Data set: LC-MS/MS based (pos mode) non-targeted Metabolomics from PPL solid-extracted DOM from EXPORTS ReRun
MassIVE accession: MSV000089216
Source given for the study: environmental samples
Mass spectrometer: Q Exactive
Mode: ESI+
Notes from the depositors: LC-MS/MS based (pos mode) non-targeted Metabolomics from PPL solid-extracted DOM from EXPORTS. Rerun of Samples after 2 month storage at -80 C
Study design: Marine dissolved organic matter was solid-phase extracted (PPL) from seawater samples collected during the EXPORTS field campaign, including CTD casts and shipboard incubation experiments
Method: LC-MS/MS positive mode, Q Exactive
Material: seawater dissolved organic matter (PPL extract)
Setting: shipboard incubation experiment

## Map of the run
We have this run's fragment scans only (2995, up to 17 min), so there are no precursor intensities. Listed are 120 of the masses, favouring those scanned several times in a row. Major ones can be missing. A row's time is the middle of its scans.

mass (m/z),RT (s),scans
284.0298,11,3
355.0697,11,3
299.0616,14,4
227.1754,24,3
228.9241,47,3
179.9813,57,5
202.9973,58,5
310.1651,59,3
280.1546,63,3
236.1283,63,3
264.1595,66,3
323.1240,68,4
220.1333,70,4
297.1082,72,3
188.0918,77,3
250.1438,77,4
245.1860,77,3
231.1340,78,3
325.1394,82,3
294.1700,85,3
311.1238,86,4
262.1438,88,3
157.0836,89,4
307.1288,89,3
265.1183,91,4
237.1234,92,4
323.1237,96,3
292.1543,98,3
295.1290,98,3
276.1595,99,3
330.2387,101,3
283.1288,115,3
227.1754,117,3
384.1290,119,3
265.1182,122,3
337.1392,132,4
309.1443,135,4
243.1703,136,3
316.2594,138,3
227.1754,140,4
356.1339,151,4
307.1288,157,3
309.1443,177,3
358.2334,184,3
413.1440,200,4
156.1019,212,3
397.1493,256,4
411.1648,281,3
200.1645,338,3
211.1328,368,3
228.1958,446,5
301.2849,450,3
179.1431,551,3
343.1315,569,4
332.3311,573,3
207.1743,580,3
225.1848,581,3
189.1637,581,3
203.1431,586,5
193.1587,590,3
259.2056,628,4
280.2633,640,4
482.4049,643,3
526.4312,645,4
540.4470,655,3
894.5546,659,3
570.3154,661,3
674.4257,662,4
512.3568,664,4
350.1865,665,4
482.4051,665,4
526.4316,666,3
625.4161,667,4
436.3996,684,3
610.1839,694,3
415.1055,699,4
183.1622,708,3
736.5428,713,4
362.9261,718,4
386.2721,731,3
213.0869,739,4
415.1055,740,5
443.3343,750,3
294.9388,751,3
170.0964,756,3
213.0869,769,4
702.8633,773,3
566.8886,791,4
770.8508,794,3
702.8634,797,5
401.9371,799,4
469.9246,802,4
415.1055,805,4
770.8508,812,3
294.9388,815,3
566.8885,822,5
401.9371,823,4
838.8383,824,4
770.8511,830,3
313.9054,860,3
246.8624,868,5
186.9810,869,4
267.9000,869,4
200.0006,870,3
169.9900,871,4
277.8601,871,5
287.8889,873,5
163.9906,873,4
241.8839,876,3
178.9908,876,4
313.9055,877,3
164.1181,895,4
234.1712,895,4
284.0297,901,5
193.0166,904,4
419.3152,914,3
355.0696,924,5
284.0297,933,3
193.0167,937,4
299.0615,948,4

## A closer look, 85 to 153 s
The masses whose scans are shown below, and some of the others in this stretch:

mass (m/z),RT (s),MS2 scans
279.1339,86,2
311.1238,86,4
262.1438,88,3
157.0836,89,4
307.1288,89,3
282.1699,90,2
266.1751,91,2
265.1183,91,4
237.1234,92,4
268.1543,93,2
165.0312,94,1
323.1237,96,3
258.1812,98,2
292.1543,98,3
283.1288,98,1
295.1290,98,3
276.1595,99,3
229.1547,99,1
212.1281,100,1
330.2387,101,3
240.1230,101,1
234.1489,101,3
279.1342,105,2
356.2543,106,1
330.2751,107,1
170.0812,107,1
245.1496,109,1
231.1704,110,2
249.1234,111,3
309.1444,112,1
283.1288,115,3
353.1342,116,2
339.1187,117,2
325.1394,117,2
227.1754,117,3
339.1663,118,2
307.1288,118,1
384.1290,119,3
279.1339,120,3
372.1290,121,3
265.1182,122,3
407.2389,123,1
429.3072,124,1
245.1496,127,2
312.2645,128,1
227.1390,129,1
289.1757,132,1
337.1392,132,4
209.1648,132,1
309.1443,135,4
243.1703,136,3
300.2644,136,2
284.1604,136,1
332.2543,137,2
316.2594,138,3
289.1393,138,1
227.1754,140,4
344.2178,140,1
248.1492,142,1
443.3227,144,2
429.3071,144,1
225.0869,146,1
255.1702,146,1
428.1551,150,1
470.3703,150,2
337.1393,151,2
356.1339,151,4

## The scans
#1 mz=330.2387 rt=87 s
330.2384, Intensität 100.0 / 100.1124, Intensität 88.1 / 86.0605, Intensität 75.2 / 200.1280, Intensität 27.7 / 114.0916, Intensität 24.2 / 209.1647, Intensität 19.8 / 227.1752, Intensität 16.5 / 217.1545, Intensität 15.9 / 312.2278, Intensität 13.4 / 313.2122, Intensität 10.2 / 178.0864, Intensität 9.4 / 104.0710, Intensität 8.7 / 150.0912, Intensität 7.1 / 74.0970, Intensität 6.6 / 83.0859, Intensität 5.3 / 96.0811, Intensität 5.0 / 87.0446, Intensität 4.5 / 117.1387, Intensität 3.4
Likely formula C16H31N3O4 ([M+H]+, ion C16H32N3O4+). Likely class: Carboxylic acids and derivatives.
Chance of each structure for C16H31N3O4 [M+H]+: NCCCCCCNC(=O)CCCCC(=O)NCCCC(=O)O (in silico): 0.16; other: 0.84
Peak formulas, by exact mass: 74.0970 = C4H12N+; 83.0859 = C6H11+; 86.0605 = C4H8NO+; 87.0446 = C4H7O2+; 96.0811 = C6H10N+; 100.1124 = C6H14N+; 104.0710 = C4H10NO2+; 114.0916 = C6H12NO+; 150.0912 = C9H12NO+; 178.0864 = C10H12NO2+; 200.1280 = C10H18NO3+; 209.1647 = C12H21N2O+; 217.1545 = C10H21N2O3+; 227.1752 = C12H23N2O2+; 313.2122 = C16H29N2O4+ (NH3 lost); 330.2384 = C16H32N3O4+ (precursor)

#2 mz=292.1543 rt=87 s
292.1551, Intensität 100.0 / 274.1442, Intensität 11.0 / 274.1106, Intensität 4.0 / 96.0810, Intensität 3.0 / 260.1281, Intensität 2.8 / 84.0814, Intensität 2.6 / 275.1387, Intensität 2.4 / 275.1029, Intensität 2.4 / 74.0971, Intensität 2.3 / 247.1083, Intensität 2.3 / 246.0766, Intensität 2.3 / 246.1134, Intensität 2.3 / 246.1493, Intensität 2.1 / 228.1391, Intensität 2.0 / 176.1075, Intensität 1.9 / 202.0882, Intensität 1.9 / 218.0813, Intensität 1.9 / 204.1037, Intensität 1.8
Ion formula C16H22NO4+; adduct and structure open.
Peak formulas, by exact mass: 74.0971 = C4H12N+; 84.0814 = C5H10N+; 96.0810 = C6H10N+; 176.1075 = C11H14NO+; 218.0813 = C12H12NO3+ (C4H10O lost); 228.1391 = C15H18NO+ (CH2O2 + H2O lost); 246.1134 = C14H16NO3+ (C2H6O lost); 246.1493 = C15H20NO2+ (CH2O2 lost); 260.1281 = C15H18NO3+ (CH4O lost); 274.1442 = C16H20NO3+ (H2O lost); 292.1551 = C16H22NO4+ (precursor)

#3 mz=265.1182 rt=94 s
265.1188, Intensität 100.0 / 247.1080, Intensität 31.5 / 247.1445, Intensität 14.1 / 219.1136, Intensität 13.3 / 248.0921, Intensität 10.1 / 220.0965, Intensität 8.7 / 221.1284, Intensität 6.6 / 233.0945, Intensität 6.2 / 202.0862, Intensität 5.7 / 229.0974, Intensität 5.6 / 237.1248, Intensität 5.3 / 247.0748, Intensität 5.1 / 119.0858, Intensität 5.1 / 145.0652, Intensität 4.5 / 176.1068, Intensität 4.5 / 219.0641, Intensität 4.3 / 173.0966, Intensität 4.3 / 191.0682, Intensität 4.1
Ion formula C13H17N2O4+; adduct and structure open.
Peak formulas, by exact mass: 119.0858 = C9H11+; 145.0652 = C10H9O+; 173.0966 = C12H13O+ (CH4N2O3 lost); 176.1068 = C11H14NO+ (C2H3NO3 lost); 202.0862 = C12H12NO2+ (CH5NO2 lost); 219.1136 = C12H15N2O2+ (CH2O2 lost); 220.0965 = C12H14NO3+ (CH3NO lost); 221.1284 = C12H17N2O2+ (CO2 lost); 229.0974 = C13H13N2O2+ (2 H2O lost); 237.1248 = C12H17N2O3+ (CO lost); 247.1080 = C13H15N2O3+ (H2O lost); 248.0921 = C13H14NO4+ (NH3 lost); 265.1188 = C13H17N2O4+ (precursor)

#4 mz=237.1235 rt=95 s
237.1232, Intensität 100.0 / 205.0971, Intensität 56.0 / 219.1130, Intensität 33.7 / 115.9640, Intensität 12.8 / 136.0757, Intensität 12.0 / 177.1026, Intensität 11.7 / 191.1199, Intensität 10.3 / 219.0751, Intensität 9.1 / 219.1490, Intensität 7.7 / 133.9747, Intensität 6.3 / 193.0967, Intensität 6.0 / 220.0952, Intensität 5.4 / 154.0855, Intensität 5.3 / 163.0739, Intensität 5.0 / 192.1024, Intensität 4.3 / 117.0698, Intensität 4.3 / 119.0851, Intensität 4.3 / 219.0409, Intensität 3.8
Ion formula C12H17N2O3+; adduct and structure open.
Peak formulas, by exact mass: 117.0698 = C9H9+; 119.0851 = C9H11+; 136.0757 = C8H10NO+; 177.1026 = C10H13N2O+ (C2H4O2 lost); 192.1024 = C11H14NO2+ (CH3NO lost); 193.0967 = C10H13N2O2+ (C2H4O lost); 205.0971 = C11H13N2O2+ (CH4O lost); 219.1130 = C12H15N2O2+ (H2O lost); 237.1232 = C12H17N2O3+ (precursor)

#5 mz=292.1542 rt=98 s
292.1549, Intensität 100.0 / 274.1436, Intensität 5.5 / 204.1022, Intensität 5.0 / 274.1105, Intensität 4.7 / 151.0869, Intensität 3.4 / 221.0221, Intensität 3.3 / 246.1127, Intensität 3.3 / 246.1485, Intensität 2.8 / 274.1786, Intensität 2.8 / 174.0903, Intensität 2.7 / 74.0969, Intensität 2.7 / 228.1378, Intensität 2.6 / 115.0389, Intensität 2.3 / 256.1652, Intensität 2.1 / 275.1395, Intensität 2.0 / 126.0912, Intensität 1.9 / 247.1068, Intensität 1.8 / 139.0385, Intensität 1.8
Ion formula C16H22NO4+; adduct and structure open.
Peak formulas, by exact mass: 74.0969 = C4H12N+; 115.0389 = C5H7O3+; 126.0912 = C7H12NO+; 139.0385 = C7H7O3+; 204.1022 = C12H14NO2+ (C4H8O2 lost); 228.1378 = C15H18NO+ (CH2O2 + H2O lost); 246.1127 = C14H16NO3+ (C2H6O lost); 246.1485 = C15H20NO2+ (CH2O2 lost); 274.1436 = C16H20NO3+ (H2O lost); 292.1549 = C16H22NO4+ (precursor)

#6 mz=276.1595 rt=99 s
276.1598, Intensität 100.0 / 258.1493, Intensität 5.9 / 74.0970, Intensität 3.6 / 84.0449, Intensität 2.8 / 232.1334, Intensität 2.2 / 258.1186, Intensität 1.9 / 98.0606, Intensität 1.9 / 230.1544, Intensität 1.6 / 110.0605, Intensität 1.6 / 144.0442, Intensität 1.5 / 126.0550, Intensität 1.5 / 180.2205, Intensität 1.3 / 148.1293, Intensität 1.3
Ion formula C16H22NO3+; adduct and structure open.
Peak formulas, by exact mass: 74.0970 = C4H12N+; 84.0449 = C4H6NO+; 98.0606 = C5H8NO+; 110.0605 = C6H8NO+; 126.0550 = C6H8NO2+; 144.0442 = C9H6NO+; 230.1544 = C15H20NO+ (CH2O2 lost); 232.1334 = C14H18NO2+ (C2H4O lost); 258.1493 = C16H20NO2+ (H2O lost); 276.1598 = C16H22NO3+ (precursor)

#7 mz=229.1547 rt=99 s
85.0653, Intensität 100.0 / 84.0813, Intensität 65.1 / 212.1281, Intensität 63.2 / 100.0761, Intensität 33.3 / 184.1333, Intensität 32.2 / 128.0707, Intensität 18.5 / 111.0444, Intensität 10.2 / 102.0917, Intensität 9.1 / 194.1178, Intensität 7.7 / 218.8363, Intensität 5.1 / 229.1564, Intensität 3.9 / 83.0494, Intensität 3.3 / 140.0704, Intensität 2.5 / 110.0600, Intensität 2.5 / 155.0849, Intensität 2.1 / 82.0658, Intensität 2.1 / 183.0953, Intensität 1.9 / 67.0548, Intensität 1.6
Ion formula C11H21N2O3+; adduct and structure open.
Peak formulas, by exact mass: 84.0813 = C5H10N+; 85.0653 = C5H9O+; 100.0761 = C5H10NO+; 102.0917 = C5H12NO+; 111.0444 = C6H7O2+; 128.0707 = C6H10NO2+; 184.1333 = C10H18NO2+ (CH3NO lost); 194.1178 = C11H16NO2+ (H2O + NH3 lost); 212.1281 = C11H18NO3+ (NH3 lost); 229.1564 = C11H21N2O3+ (precursor)

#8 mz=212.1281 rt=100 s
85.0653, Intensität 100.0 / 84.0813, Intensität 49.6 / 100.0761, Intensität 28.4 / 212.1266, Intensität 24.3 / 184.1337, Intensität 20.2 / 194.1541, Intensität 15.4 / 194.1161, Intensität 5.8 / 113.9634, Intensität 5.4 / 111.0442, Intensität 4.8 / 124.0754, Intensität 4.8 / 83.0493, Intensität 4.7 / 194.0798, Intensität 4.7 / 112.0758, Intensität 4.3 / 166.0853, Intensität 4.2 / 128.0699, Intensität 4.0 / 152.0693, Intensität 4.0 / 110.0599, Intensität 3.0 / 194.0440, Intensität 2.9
Ion formula C11H18NO3+; adduct and structure open.
Peak formulas, by exact mass: 83.0493 = C5H7O+; 84.0813 = C5H10N+; 85.0653 = C5H9O+; 100.0761 = C5H10NO+; 111.0442 = C6H7O2+; 112.0758 = C6H10NO+; 124.0754 = C7H10NO+ (C4H8O2 lost); 184.1337 = C10H18NO2+ (CO lost); 212.1266 = C11H18NO3+ (precursor)

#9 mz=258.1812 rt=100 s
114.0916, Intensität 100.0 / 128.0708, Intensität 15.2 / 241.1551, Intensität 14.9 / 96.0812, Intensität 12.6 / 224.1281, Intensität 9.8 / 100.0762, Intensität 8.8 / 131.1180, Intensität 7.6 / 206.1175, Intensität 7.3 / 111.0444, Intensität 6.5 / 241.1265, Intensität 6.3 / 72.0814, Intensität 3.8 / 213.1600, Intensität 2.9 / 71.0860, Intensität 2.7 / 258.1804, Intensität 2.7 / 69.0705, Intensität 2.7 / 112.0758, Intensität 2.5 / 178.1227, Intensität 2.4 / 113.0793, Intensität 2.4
Likely formula C12H23N3O3 ([M+H]+, ion C12H24N3O3+).
Chance of each structure for C12H23N3O3 [M+H]+: NC(=O)CCCCCNC(=O)CCCCC(N)=O (in silico): 0.18; other: 0.82
Peak formulas, by exact mass: 96.0812 = C6H10N+; 100.0762 = C5H10NO+; 111.0444 = C6H7O2+; 114.0916 = C6H12NO+; 128.0708 = C6H10NO2+; 131.1180 = C6H15N2O+; 241.1551 = C12H21N2O3+ (NH3 lost); 258.1804 = C12H24N3O3+ (precursor)

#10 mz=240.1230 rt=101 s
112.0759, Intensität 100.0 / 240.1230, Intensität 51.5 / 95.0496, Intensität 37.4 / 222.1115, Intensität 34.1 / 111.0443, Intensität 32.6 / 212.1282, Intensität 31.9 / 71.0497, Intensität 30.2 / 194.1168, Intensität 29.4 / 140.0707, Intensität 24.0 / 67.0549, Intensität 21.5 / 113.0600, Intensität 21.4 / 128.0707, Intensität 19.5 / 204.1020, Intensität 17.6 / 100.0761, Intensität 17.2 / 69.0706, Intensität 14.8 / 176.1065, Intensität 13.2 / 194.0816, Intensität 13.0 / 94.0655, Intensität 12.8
Ion formula C12H18NO4+; adduct and structure open.
Peak formulas, by exact mass: 67.0549 = C5H7+; 69.0706 = C5H9+; 71.0497 = C4H7O+; 94.0655 = C6H8N+; 95.0496 = C6H7O+; 100.0761 = C5H10NO+; 111.0443 = C6H7O2+; 112.0759 = C6H10NO+; 113.0600 = C6H9O2+; 128.0707 = C6H10NO2+; 140.0707 = C7H10NO2+; 176.1065 = C11H14NO+ (CH2O2 + H2O lost); 194.0816 = C10H12NO3+ (C2H6O lost); 204.1020 = C12H14NO2+ (2 H2O lost); 212.1282 = C11H18NO3+ (CO lost); 240.1230 = C12H18NO4+ (precursor)

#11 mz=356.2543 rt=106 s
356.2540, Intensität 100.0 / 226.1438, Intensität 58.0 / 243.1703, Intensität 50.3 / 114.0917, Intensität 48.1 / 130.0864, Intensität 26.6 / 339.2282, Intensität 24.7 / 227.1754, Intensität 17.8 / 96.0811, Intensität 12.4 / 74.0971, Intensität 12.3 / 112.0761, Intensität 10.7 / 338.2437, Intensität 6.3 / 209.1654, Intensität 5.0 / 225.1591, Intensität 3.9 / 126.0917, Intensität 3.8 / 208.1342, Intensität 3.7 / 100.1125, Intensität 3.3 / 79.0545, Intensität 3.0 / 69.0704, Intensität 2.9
Ion formula C18H34N3O4+; adduct and structure open.
Peak formulas, by exact mass: 69.0704 = C5H9+; 74.0971 = C4H12N+; 79.0545 = C6H7+; 96.0811 = C6H10N+; 100.1125 = C6H14N+; 112.0761 = C6H10NO+; 114.0917 = C6H12NO+; 126.0917 = C7H12NO+; 130.0864 = C6H12NO2+; 208.1342 = C12H18NO2+; 209.1654 = C12H21N2O+; 226.1438 = C12H20NO3+; 227.1754 = C12H23N2O2+; 243.1703 = C12H23N2O3+; 338.2437 = C18H32N3O3+ (H2O lost); 339.2282 = C18H31N2O4+ (NH3 lost); 356.2540 = C18H34N3O4+ (precursor)

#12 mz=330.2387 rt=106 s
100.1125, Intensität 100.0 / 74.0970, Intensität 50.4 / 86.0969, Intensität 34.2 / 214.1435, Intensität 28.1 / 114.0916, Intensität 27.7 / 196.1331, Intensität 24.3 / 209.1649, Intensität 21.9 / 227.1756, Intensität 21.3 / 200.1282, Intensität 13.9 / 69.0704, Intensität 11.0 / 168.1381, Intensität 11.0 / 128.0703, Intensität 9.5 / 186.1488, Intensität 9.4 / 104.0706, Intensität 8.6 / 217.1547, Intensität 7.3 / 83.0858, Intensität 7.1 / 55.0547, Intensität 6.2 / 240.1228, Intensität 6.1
Tentative composition C16H32N3O4+.
Peak formulas, by exact mass: 55.0547 = C4H7+; 69.0704 = C5H9+; 74.0970 = C4H12N+; 83.0858 = C6H11+; 86.0969 = C5H12N+; 100.1125 = C6H14N+; 104.0706 = C4H10NO2+; 114.0916 = C6H12NO+; 128.0703 = C6H10NO2+; 168.1381 = C10H18NO+; 186.1488 = C10H20NO2+; 196.1331 = C11H18NO2+; 200.1282 = C10H18NO3+; 209.1649 = C12H21N2O+; 214.1435 = C11H20NO3+; 217.1547 = C10H21N2O3+; 227.1756 = C12H23N2O2+

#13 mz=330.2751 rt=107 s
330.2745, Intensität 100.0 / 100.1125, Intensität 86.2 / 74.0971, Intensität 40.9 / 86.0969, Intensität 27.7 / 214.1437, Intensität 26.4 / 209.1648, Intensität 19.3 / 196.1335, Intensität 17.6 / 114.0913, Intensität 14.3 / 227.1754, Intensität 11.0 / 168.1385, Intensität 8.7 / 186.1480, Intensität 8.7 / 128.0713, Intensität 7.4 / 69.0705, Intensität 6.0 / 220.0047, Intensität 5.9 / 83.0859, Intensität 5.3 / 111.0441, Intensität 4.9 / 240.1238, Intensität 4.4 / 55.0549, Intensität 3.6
Likely formula C17H35N3O3 ([M+H]+, ion C17H36N3O3+).
Peak formulas, by exact mass: 55.0549 = C4H7+; 69.0705 = C5H9+; 74.0971 = C4H12N+; 83.0859 = C6H11+; 86.0969 = C5H12N+; 100.1125 = C6H14N+; 111.0441 = C6H7O2+; 114.0913 = C6H12NO+; 128.0713 = C6H10NO2+; 168.1385 = C10H18NO+; 214.1437 = C11H20NO3+; 227.1754 = C12H23N2O2+; 330.2745 = C17H36N3O3+ (precursor)

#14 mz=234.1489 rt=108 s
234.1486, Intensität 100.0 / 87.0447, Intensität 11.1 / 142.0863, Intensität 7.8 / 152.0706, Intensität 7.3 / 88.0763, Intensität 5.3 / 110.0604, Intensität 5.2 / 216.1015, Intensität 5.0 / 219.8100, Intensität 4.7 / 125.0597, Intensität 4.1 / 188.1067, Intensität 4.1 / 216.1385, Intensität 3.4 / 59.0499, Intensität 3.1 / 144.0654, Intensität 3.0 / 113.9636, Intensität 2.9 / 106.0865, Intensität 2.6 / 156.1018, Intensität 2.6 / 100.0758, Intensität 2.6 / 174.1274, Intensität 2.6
Ion formula C14H20NO2+; adduct and structure open.
Peak formulas, by exact mass: 59.0499 = C3H7O+; 87.0447 = C4H7O2+; 88.0763 = C4H10NO+; 100.0758 = C5H10NO+; 106.0865 = C4H12NO2+; 110.0604 = C6H8NO+; 125.0597 = C7H9O2+; 142.0863 = C7H12NO2+ (C7H8 lost); 152.0706 = C8H10NO2+ (C6H10 lost); 156.1018 = C8H14NO2+ (C6H6 lost); 174.1274 = C12H16N+ (C2H4O2 lost); 188.1067 = C12H14NO+ (C2H6O lost); 216.1385 = C14H18NO+ (H2O lost); 234.1486 = C14H20NO2+ (precursor)

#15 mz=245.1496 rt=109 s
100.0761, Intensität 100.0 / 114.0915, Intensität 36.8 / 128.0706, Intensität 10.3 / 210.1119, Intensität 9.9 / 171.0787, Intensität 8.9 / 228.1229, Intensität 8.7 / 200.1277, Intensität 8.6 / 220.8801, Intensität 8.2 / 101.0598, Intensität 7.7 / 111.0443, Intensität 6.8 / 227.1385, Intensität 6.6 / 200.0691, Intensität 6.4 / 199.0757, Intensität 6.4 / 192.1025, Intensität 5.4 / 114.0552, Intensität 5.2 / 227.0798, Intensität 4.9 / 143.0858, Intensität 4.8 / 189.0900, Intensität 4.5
Ion formula C11H21N2O4+; adduct and structure open.
Peak formulas, by exact mass: 100.0761 = C5H10NO+; 101.0598 = C5H9O2+; 111.0443 = C6H7O2+; 114.0552 = C5H8NO2+; 114.0915 = C6H12NO+; 128.0706 = C6H10NO2+; 192.1025 = C11H14NO2+ (2 H2O + NH3 lost); 200.1277 = C10H18NO3+ (CH3NO lost); 227.1385 = C11H19N2O3+ (H2O lost); 228.1229 = C11H18NO4+ (NH3 lost)

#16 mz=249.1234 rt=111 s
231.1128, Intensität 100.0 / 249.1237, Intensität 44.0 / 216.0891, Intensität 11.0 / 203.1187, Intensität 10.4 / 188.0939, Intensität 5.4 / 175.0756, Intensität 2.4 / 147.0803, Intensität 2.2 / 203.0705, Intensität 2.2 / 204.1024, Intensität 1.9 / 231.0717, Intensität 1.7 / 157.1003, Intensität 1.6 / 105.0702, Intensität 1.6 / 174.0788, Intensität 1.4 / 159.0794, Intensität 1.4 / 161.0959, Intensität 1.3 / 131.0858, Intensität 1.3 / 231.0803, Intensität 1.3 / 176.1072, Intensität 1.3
Ion formula C13H17N2O3+; adduct and structure open.
Peak formulas, by exact mass: 203.1187 = C12H15N2O+ (CH2O2 lost); 216.0891 = C12H12N2O2+•; 231.1128 = C13H15N2O2+ (H2O lost); 249.1237 = C13H17N2O3+ (precursor)

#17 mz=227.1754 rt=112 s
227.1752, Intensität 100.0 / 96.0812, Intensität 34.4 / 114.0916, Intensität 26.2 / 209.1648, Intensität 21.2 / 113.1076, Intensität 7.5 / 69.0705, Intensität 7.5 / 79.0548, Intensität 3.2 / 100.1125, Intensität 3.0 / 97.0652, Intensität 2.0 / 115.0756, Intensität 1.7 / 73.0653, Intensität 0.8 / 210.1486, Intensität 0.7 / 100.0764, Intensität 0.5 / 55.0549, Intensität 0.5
Ion formula C12H23N2O2+; adduct and structure open.
Peak formulas, by exact mass: 69.0705 = C5H9+; 79.0548 = C6H7+; 96.0812 = C6H10N+; 97.0652 = C6H9O+; 100.1125 = C6H14N+; 113.1076 = C6H13N2+; 114.0916 = C6H12NO+; 115.0756 = C6H11O2+; 209.1648 = C12H21N2O+ (H2O lost); 227.1752 = C12H23N2O2+ (precursor)

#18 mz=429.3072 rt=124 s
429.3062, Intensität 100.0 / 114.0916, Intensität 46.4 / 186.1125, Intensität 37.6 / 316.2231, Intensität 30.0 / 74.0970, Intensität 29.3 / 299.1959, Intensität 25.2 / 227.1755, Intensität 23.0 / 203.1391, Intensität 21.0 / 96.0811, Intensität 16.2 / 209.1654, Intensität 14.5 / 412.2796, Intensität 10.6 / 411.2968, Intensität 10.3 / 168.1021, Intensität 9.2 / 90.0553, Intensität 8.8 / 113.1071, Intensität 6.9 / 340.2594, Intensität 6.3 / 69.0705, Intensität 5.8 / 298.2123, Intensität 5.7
Likely formula C21H40N4O5 ([M+H]+, ion C21H41N4O5+). Likely class: Carboxylic acids and derivatives.
Chance of each structure for C21H40N4O5 [M+H]+: NCCCCCC(=O)NCCCCCC(=O)NCCCCCC(=O)NCCC(=O)O (in silico): 0.17; other: 0.83
Peak formulas, by exact mass: 69.0705 = C5H9+; 74.0970 = C4H12N+; 90.0553 = C3H8NO2+; 96.0811 = C6H10N+; 113.1071 = C6H13N2+; 114.0916 = C6H12NO+; 168.1021 = C9H14NO2+; 186.1125 = C9H16NO3+; 203.1391 = C9H19N2O3+; 209.1654 = C12H21N2O+; 227.1755 = C12H23N2O2+; 298.2123 = C15H28N3O3+; 316.2231 = C15H30N3O4+; 340.2594 = C18H34N3O3+ (C3H7NO2 lost); 411.2968 = C21H39N4O4+ (H2O lost); 429.3062 = C21H41N4O5+ (precursor)

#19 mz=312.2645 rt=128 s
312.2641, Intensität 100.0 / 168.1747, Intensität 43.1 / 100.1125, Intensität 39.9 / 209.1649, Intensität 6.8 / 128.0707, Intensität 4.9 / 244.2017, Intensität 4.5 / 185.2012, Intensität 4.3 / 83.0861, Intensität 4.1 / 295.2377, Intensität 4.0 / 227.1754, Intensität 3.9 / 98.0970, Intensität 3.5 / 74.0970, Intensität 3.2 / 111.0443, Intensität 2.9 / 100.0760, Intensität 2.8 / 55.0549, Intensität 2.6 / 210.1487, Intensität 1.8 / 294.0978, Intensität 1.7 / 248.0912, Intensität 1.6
Ion formula C17H34N3O2+; adduct and structure open.
Peak formulas, by exact mass: 55.0549 = C4H7+; 74.0970 = C4H12N+; 83.0861 = C6H11+; 98.0970 = C6H12N+; 100.0760 = C5H10NO+; 100.1125 = C6H14N+; 111.0443 = C6H7O2+; 128.0707 = C6H10NO2+; 168.1747 = C11H22N+; 185.2012 = C11H25N2+; 209.1649 = C12H21N2O+; 210.1487 = C12H20NO2+; 227.1754 = C12H23N2O2+ (C5H11N lost); 244.2017 = C12H26N3O2+ (C5H8 lost); 312.2641 = C17H34N3O2+ (precursor)

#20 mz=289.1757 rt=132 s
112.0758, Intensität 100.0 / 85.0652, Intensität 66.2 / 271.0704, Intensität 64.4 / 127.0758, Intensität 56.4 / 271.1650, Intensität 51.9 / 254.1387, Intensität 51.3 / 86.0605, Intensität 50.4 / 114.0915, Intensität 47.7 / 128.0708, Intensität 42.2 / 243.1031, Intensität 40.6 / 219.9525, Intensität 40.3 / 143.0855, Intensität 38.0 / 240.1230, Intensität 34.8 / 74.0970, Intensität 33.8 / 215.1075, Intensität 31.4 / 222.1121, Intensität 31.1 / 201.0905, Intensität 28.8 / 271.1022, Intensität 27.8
Ion formula C13H25N2O5+; adduct and structure open.
Peak formulas, by exact mass: 74.0970 = C4H12N+; 85.0652 = C5H9O+; 86.0605 = C4H8NO+; 112.0758 = C6H10NO+; 114.0915 = C6H12NO+; 127.0758 = C7H11O2+; 128.0708 = C6H10NO2+; 143.0855 = C11H11+; 222.1121 = C12H16NO3+; 240.1230 = C12H18NO4+; 254.1387 = C13H20NO4+ (H2O + NH3 lost); 271.1650 = C13H23N2O4+ (H2O lost)

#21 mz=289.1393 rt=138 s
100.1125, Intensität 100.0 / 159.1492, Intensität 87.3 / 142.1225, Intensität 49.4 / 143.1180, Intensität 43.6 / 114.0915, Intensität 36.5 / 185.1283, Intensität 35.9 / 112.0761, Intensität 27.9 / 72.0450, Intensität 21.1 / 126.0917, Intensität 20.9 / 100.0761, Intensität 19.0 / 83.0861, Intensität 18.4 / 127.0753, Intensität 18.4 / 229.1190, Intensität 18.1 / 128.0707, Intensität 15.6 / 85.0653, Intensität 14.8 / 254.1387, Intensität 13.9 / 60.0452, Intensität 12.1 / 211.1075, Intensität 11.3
Likely formula C12H20N2O6 ([M+H]+, ion C12H21N2O6+). Likely class: Carboxylic acids and derivatives.
Peak formulas, by exact mass: 60.0452 = C2H6NO+; 72.0450 = C3H6NO+; 83.0861 = C6H11+; 85.0653 = C5H9O+; 100.0761 = C5H10NO+; 100.1125 = C6H14N+; 112.0761 = C6H10NO+; 114.0915 = C6H12NO+; 126.0917 = C7H12NO+; 127.0753 = C7H11O2+; 128.0707 = C6H10NO2+; 142.1225 = C8H16NO+; 143.1180 = C7H15N2O+; 159.1492 = C8H19N2O+; 185.1283 = C9H17N2O2+; 211.1075 = C10H15N2O3+ (C2H6O3 lost); 229.1190 = C10H17N2O4+ (C2H4O2 lost)

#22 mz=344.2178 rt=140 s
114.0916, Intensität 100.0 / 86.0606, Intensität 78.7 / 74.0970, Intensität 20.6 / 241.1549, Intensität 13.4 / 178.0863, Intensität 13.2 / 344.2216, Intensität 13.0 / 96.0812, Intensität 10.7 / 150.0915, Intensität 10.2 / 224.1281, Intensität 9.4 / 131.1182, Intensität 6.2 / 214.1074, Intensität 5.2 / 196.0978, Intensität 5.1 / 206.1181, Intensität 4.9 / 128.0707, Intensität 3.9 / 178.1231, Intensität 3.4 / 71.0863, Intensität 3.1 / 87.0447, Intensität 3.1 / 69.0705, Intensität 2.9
Likely formula C16H29N3O5 ([M+H]+, ion C16H30N3O5+).
Peak formulas, by exact mass: 74.0970 = C4H12N+; 86.0606 = C4H8NO+; 96.0812 = C6H10N+; 114.0916 = C6H12NO+; 131.1182 = C6H15N2O+; 150.0915 = C9H12NO+; 178.0863 = C10H12NO2+; 196.0978 = C10H14NO3+; 214.1074 = C10H16NO4+; 224.1281 = C12H18NO3+; 241.1549 = C12H21N2O3+; 344.2216 = C16H30N3O5+ (precursor)

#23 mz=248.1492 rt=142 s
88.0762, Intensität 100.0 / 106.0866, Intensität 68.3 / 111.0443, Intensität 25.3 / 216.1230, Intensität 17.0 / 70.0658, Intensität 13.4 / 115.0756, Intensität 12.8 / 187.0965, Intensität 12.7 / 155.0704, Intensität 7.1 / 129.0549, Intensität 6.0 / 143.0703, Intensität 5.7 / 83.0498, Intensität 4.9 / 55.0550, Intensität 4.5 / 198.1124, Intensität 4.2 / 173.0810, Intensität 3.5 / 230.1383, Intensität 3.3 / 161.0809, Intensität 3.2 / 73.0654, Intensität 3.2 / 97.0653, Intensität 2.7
Likely formula C11H21NO5 ([M+H]+, ion C11H22NO5+).
Chance of each structure for C11H21NO5 [M+H]+: 7-[bis(2-hydroxyethyl)amino]-7-oxoheptanoic acid, O=C(O)CCCCCC(=O)N(CCO)CCO: 0.08; O=C(O)CCCCCC(=O)OCCNCCO (in silico): 0.06; other: 0.86
Peak formulas, by exact mass: 55.0550 = C4H7+; 70.0658 = C4H8N+; 83.0498 = C5H7O+; 88.0762 = C4H10NO+; 106.0866 = C4H12NO2+; 111.0443 = C6H7O2+; 115.0756 = C6H11O2+; 129.0549 = C6H9O3+; 143.0703 = C7H11O3+; 155.0704 = C8H11O3+; 187.0965 = C9H15O4+ (C2H7NO lost); 198.1124 = C10H16NO3+; 216.1230 = C10H18NO4+ (CH4O lost)

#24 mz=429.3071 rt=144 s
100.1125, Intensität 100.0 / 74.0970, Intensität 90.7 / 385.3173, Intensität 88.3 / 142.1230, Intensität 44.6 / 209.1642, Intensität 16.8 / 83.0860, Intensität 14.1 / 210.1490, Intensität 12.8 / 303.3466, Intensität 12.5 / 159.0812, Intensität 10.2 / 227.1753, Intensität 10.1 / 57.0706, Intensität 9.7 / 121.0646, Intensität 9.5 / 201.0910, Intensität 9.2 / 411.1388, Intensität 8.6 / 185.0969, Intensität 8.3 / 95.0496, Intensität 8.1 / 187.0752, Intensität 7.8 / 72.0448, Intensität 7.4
Tentative composition C21H41N4O5+. Another ion of the same compound would help confirm this.
Peak formulas, by exact mass: 57.0706 = C4H9+; 72.0448 = C3H6NO+; 74.0970 = C4H12N+; 83.0860 = C6H11+; 95.0496 = C6H7O+; 100.1125 = C6H14N+; 121.0646 = C8H9O+; 142.1230 = C8H16NO+; 159.0812 = C11H11O+; 185.0969 = C13H13O+; 187.0752 = C12H11O2+; 201.0910 = C13H13O2+; 210.1490 = C12H20NO2+; 227.1753 = C12H23N2O2+; 385.3173 = C20H41N4O3+ (CO2 lost)

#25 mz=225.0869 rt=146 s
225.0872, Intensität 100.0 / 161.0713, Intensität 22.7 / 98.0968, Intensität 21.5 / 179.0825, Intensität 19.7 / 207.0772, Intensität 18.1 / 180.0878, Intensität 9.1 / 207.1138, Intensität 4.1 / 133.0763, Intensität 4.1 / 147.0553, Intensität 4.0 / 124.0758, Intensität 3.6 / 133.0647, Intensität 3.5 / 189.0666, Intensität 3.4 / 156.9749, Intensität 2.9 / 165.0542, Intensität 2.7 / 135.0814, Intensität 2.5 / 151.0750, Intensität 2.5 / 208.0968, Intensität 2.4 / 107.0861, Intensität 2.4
Ion formula C10H13N2O4+; adduct and structure open.
Chance of each structure for C10H12N2O4 [M+H]+: 3-[5-(2-carboxyethyl)pyrazin-2-yl]propanoic acid, O=C(O)CCc1cnc(CCC(=O)O)cn1: 0.21; other: 0.79
Peak formulas, by exact mass: 107.0861 = C8H11+; 124.0758 = C7H10NO+; 133.0647 = C9H9O+ (CH4N2O3 lost); 133.0763 = C8H9N2+ (C2H4O4 lost); 135.0814 = C9H11O+ (CH2N2O3 lost); 147.0553 = C8H7N2O+ (C2H6O3 lost); 151.0750 = C9H11O2+ (CH2N2O2 lost); 161.0713 = C9H9N2O+ (CH2O2 + H2O lost); 165.0542 = C9H9O3+ (CH4N2O lost); 179.0825 = C9H11N2O2+ (CH2O2 lost); 189.0666 = C10H9N2O2+ (2 H2O lost); 207.0772 = C10H11N2O3+ (H2O lost); 225.0872 = C10H13N2O4+ (precursor)

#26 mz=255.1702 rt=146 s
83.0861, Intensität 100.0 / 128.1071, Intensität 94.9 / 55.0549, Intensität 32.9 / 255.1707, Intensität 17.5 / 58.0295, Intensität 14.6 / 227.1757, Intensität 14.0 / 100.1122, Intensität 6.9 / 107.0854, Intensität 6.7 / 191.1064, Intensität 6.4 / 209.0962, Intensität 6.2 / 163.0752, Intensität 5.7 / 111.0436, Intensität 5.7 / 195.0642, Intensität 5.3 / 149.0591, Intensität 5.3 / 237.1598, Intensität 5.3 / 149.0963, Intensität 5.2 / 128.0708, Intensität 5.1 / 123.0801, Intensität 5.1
Ion formula C13H23N2O3+; adduct and structure open.
Peak formulas, by exact mass: 55.0549 = C4H7+; 58.0295 = C2H4NO+; 83.0861 = C6H11+; 100.1122 = C6H14N+; 107.0854 = C8H11+; 111.0436 = C6H7O2+; 123.0801 = C8H11O+; 128.0708 = C6H10NO2+; 128.1071 = C7H14NO+; 149.0963 = C10H13O+; 163.0752 = C10H11O2+; 191.1064 = C12H15O2+; 227.1757 = C12H23N2O2+ (CO lost); 237.1598 = C13H21N2O2+ (H2O lost); 255.1707 = C13H23N2O3+ (precursor)

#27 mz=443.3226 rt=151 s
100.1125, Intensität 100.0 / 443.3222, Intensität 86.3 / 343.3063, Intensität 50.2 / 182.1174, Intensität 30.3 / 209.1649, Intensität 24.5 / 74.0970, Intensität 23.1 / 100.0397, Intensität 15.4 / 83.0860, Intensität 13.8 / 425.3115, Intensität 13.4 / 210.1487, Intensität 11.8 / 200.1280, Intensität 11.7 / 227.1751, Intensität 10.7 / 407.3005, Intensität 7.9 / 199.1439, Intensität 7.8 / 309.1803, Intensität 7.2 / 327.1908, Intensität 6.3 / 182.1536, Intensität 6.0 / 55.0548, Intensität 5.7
Likely formula C22H42N4O5 ([M+H]+, ion C22H43N4O5+).
Chance of each structure for C22H42N4O5 [M+H]+: NCCCCCCNC(=O)CCCCC(=O)NCCCCCCNC(=O)CCC(=O)O (in silico): 0.15; other: 0.85
Peak formulas, by exact mass: 55.0548 = C4H7+; 74.0970 = C4H12N+; 83.0860 = C6H11+; 100.0397 = C4H6NO2+; 100.1125 = C6H14N+; 182.1174 = C10H16NO2+; 182.1536 = C11H20NO+; 199.1439 = C10H19N2O2+; 200.1280 = C10H18NO3+; 209.1649 = C12H21N2O+; 210.1487 = C12H20NO2+; 227.1751 = C12H23N2O2+; 443.3222 = C22H43N4O5+ (precursor)

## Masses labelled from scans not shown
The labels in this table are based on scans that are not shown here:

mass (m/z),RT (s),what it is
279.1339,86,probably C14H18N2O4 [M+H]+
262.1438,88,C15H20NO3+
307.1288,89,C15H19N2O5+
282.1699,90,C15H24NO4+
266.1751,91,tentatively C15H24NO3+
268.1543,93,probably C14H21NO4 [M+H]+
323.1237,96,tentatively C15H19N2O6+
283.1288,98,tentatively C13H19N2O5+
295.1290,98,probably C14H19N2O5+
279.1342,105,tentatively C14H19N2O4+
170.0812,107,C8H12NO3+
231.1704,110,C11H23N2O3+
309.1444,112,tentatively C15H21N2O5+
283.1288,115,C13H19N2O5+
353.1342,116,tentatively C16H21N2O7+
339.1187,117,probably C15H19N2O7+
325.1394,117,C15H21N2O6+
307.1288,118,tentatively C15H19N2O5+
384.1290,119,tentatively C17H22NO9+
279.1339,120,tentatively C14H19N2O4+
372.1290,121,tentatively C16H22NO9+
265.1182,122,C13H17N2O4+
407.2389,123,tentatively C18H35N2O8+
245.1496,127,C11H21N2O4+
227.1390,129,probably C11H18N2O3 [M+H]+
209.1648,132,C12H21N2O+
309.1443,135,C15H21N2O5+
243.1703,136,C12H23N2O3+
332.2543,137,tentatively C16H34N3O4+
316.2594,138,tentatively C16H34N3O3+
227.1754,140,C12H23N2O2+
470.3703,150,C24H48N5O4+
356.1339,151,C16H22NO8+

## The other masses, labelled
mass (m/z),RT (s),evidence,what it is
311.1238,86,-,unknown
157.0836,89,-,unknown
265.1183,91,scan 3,C13H17N2O4+
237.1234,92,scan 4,C12H17N2O3+
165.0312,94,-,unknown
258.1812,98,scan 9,probably C12H23N3O3 [M+H]+
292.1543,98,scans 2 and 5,C16H22NO4+
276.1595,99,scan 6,C16H22NO3+
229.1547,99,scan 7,C11H21N2O3+
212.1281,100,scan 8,C11H18NO3+
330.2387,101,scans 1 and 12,probably C16H31N3O4 [M+H]+
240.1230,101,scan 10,C12H18NO4+
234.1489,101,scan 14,C14H20NO2+
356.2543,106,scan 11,C18H34N3O4+
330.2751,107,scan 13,probably C17H35N3O3 [M+H]+
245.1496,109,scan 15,C11H21N2O4+
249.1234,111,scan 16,C13H17N2O3+
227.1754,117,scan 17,C12H23N2O2+
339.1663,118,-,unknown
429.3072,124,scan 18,probably C21H40N4O5 [M+H]+
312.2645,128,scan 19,C17H34N3O2+
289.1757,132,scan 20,C13H25N2O5+
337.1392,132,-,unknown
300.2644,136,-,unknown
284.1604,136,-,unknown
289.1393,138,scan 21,probably C12H20N2O6 [M+H]+
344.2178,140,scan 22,probably C16H29N3O5 [M+H]+
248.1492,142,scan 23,probably C11H21NO5 [M+H]+
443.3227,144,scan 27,probably C22H42N4O5 [M+H]+
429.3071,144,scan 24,tentatively C21H41N4O5+
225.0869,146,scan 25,C10H13N2O4+
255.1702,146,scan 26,C13H23N2O3+
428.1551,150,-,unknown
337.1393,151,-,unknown